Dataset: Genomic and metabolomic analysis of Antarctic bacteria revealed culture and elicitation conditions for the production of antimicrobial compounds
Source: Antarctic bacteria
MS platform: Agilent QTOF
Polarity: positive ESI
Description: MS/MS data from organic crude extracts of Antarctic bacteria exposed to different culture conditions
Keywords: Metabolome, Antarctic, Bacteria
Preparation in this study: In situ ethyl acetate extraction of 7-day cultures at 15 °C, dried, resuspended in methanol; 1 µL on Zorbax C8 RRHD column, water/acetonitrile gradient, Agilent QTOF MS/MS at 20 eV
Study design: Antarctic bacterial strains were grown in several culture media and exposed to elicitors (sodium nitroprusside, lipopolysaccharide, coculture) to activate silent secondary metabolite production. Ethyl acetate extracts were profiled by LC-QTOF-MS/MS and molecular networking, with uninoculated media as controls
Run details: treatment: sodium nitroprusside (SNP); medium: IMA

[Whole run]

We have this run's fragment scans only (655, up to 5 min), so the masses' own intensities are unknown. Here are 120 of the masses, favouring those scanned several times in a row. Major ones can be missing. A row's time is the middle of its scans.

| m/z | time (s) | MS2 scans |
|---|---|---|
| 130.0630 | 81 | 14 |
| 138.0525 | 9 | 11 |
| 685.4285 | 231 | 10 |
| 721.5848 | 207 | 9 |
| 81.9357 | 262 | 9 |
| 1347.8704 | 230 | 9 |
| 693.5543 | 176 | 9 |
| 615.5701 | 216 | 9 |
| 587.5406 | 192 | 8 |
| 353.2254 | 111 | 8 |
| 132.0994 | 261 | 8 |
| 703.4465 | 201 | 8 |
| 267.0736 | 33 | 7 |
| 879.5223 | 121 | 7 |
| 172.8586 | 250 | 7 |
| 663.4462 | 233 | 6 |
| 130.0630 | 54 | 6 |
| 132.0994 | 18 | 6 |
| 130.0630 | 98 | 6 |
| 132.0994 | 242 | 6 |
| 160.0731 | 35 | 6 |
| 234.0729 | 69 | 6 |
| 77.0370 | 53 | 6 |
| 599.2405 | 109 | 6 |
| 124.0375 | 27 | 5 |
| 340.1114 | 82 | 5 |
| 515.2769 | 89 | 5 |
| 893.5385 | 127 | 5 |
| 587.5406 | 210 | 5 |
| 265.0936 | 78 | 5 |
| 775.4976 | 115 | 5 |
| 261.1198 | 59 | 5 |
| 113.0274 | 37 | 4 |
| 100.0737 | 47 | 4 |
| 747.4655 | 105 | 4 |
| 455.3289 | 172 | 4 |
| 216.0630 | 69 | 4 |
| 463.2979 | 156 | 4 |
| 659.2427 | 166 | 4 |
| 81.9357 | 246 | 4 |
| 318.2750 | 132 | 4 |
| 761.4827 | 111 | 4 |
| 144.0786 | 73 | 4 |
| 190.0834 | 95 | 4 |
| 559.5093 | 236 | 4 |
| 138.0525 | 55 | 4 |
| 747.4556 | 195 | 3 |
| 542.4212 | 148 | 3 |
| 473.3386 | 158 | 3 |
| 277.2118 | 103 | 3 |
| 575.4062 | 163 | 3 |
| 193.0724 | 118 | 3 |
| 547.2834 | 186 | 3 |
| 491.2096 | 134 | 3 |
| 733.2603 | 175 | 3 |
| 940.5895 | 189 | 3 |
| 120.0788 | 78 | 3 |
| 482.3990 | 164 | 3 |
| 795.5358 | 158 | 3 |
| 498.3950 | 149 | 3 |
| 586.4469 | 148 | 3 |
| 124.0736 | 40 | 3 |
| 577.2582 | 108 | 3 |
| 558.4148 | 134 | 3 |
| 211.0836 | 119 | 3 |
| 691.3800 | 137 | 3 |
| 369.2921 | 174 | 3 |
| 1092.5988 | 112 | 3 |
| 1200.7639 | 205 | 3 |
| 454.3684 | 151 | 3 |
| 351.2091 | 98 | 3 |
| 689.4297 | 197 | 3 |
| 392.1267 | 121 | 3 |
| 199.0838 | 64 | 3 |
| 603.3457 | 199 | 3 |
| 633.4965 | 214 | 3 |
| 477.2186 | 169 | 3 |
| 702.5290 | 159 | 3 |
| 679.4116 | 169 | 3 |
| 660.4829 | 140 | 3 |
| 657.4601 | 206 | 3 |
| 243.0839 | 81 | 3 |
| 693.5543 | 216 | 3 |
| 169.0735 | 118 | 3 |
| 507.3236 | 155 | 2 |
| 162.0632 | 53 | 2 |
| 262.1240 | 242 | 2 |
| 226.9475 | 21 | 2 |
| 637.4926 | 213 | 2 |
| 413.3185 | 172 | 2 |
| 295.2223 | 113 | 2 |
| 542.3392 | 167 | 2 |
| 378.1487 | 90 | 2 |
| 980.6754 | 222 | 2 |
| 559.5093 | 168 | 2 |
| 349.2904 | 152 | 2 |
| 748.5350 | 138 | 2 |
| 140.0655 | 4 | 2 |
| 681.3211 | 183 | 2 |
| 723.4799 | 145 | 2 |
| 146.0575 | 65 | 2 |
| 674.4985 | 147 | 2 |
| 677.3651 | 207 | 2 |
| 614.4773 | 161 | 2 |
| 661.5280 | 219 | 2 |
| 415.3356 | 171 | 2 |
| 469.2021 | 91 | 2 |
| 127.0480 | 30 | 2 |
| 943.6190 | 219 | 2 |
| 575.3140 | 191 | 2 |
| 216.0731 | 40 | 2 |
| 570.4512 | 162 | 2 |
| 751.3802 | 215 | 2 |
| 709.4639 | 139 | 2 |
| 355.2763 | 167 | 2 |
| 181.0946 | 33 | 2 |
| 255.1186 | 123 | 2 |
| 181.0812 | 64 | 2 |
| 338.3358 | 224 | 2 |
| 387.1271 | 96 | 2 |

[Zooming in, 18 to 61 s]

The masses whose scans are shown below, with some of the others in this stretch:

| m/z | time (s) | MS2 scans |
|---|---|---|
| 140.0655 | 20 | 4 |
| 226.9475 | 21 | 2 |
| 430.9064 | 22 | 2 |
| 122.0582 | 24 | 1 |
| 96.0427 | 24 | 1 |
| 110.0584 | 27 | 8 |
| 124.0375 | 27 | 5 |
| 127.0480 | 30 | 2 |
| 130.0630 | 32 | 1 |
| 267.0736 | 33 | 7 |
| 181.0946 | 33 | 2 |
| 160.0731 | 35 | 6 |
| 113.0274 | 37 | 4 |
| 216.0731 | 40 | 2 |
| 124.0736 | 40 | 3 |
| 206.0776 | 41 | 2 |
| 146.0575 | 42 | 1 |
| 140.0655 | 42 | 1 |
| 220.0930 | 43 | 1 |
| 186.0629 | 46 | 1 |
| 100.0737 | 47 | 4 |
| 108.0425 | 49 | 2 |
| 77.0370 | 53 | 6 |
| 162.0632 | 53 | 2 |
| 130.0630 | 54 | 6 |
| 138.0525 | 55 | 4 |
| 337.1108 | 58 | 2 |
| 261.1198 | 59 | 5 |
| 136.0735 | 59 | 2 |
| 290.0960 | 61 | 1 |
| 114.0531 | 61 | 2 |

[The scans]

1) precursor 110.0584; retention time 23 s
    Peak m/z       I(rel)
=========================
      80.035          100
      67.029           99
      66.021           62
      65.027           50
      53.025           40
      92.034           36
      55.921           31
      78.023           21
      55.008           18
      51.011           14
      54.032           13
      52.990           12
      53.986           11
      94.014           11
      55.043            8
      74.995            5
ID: Ion formula C6H8NO+; adduct and structure open. A better scan would help confirm this. Some main peaks are unassigned, so the spectrum may be mixed.

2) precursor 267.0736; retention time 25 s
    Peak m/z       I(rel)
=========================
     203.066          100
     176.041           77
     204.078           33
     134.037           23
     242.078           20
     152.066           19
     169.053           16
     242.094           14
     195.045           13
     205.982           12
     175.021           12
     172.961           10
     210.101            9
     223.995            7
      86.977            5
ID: Tentative composition C10H16N2NaO3S+. A better scan would help confirm this. (p = 0.63).
Chance of each structure for C10H16N2O3S [M+Na]+:
  Cyclo(L-Pro-OMet), C[S+]([O-])CCC1NC(=O)C2CCCN2C1=O 0.22
  something else 0.78
Peak assignments:
  175.021 = C10H7OS+
  195.045 = C8H12NaO2S+ (loss of C2H4N2O)
  203.066 = C10H12NaO3+ (loss of H4N2S)

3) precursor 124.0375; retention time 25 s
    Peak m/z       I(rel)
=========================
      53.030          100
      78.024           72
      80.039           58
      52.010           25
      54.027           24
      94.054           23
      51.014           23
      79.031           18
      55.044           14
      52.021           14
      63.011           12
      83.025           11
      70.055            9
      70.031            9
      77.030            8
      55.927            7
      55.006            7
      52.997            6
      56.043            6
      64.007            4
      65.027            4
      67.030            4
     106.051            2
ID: Tentative composition C6H6NO2+. A better scan would help confirm this. Some main peaks are unassigned, so the spectrum may be mixed.

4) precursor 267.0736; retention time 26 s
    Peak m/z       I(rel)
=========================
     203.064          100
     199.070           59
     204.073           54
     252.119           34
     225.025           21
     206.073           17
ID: Tentative formulas, best first: C8H16N2O6P+ 0.10.

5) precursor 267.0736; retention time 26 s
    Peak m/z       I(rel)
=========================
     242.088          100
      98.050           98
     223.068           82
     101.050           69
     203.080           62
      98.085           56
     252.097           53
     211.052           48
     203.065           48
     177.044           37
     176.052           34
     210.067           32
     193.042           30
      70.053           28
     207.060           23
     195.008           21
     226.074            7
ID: Tentative composition C10H16N2NaO3S+. A better scan would help confirm this.

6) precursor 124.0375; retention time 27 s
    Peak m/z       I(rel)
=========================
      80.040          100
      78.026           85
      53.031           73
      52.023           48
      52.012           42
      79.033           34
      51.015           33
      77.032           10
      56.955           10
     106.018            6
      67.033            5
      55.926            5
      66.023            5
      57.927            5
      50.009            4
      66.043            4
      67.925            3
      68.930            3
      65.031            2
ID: Tentative composition C6H6NO2+. A better scan would help confirm this. Some main peaks are unassigned, so the spectrum may be mixed.

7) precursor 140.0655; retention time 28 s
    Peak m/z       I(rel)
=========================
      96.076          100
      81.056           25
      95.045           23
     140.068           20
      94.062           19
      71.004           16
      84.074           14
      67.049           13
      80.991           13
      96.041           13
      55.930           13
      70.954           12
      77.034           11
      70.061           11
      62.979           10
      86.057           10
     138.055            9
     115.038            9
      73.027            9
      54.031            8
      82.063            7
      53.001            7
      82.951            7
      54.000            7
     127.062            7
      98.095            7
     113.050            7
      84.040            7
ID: Precursor loses CO2 to 96.076, CH3NO to 95.045, C3H9N to 80.991. Small ions: 73.027 C3H5O2+.

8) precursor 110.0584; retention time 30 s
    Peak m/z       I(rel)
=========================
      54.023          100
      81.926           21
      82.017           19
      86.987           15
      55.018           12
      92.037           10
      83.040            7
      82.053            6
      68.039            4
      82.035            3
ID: Ion formula C6H8NO+; adduct and structure open. A better scan would help confirm this.

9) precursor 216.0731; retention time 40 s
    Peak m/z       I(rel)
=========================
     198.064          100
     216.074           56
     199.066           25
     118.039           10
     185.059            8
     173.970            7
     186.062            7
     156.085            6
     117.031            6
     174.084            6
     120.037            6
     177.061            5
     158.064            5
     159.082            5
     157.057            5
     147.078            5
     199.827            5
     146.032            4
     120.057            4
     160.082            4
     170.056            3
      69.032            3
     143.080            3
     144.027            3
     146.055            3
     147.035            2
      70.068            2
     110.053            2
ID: Tentative formulas, best first: C9H11N3NaO2+ 0.08.

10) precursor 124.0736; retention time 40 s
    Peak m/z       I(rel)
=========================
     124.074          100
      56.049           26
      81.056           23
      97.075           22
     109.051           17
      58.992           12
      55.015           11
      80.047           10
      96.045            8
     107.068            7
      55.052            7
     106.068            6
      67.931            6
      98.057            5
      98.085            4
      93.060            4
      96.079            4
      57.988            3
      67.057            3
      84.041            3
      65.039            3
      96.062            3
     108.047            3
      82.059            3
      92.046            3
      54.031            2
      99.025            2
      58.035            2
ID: Precursor loses CO to 96.079. Small ions: 56.049 C3H6N+.

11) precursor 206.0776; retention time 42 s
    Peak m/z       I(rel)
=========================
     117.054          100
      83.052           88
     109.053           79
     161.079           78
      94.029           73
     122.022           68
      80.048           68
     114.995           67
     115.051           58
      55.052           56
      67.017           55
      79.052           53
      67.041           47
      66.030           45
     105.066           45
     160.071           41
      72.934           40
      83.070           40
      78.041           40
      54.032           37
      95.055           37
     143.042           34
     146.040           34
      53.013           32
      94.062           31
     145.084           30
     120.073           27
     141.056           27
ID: Precursor loses CH2O2 to 160.071. Small ions: 117.054 C5H9O3+, 54.032 C3H4N+, 53.013 C2HN2+.

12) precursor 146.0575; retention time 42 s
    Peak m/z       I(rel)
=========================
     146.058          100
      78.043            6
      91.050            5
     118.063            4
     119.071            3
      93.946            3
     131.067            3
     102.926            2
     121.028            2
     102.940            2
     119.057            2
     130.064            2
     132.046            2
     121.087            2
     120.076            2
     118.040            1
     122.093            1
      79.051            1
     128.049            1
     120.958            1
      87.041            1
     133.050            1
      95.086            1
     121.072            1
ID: Ion formula C7H9NNaO+; adduct and structure open. A better scan would help confirm this.

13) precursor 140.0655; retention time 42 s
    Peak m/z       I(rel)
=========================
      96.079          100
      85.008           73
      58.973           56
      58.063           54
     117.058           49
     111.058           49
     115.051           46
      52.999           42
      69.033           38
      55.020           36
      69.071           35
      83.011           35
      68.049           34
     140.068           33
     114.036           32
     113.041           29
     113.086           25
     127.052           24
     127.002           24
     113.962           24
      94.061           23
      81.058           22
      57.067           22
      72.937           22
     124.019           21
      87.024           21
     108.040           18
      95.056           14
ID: Precursor loses CH4O to 108.040, CH2O2 to 94.061. Small ions: 69.071 C5H9+.

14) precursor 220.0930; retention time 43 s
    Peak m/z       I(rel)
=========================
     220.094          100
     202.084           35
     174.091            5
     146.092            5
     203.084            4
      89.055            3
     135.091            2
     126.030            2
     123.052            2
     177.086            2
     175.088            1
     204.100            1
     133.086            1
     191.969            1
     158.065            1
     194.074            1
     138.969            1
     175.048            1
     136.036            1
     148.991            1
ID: Precursor loses H2O to 202.084, C2H2O3 to 146.092.

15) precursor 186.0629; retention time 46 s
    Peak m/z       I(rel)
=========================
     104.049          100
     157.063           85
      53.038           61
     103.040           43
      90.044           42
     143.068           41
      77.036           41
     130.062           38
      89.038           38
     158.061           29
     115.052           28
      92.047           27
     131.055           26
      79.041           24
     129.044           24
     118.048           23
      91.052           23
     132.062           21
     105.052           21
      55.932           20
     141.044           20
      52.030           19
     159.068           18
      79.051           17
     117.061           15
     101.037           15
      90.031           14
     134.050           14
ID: Small ions: 104.049 C7H6N+.

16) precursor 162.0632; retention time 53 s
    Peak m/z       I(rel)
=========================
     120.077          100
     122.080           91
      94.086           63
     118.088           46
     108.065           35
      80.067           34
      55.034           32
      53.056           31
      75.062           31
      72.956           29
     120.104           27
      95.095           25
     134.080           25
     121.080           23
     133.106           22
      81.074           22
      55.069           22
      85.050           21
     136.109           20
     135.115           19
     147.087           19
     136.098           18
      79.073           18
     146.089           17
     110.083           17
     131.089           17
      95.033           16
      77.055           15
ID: Small ions: 108.065 C3H10NO3+.

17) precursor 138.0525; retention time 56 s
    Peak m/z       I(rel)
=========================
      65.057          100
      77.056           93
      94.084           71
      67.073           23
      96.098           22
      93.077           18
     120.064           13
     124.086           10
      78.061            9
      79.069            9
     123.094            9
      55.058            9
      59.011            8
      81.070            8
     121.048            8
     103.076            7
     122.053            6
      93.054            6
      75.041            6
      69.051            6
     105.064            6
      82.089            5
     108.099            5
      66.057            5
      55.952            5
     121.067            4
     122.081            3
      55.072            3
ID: Small ions: 93.054 C3H9O3+, 59.011 C2H3O2+.

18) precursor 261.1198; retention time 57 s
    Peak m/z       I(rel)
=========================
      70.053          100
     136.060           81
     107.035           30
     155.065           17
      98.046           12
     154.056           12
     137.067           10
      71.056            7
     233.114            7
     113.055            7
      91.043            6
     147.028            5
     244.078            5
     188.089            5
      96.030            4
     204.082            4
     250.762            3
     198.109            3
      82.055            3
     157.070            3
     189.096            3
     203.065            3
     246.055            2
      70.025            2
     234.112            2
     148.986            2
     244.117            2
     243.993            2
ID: Tentatively cyclo(tyrosyl-prolyl), O=C1NC(Cc2ccc(O)cc2)C(=O)N2CCCC12 or a related isomer (C14H16N2O3, [M+H]+). A better scan would help confirm this. (p = 0.51)

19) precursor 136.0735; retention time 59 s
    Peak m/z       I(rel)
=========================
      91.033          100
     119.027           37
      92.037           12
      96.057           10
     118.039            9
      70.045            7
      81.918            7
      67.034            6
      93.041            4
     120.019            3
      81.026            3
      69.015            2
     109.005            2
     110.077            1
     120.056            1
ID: Tentative composition C6H11NNaO+. Another ion of the same compound would help confirm this. Some main peaks are unassigned, so the spectrum may be mixed.

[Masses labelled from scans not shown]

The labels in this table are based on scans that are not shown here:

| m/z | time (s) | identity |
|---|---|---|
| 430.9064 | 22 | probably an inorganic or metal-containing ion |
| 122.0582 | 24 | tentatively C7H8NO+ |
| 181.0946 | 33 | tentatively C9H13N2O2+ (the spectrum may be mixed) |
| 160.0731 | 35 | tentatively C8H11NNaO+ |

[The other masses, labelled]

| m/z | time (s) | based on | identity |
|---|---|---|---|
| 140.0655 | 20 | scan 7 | unknown |
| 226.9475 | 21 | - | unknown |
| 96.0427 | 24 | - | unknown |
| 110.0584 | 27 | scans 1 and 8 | probably C6H8NO+ (the spectrum may be mixed) |
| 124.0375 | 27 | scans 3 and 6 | tentatively C6H6NO2+ (the spectrum may be mixed) |
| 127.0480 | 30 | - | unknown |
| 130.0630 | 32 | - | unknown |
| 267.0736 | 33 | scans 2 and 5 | tentatively C10H16N2NaO3S+ |
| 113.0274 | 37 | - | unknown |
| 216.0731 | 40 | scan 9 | unknown |
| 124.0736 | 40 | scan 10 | unknown |
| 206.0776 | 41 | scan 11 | unknown |
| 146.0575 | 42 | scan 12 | probably C7H9NNaO+ |
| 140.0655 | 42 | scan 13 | unknown |
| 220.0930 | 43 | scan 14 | unknown |
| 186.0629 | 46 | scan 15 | unknown |
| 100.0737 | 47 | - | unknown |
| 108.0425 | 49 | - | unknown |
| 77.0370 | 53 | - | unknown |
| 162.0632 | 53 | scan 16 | unknown |
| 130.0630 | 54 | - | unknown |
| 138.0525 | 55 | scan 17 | unknown |
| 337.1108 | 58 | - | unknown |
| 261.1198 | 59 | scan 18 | tentatively cyclo(tyrosyl-prolyl) or an isomer, C14H16N2O3 [M+H]+ |
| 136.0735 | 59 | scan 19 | tentatively C6H11NNaO+ (the spectrum may be mixed) |
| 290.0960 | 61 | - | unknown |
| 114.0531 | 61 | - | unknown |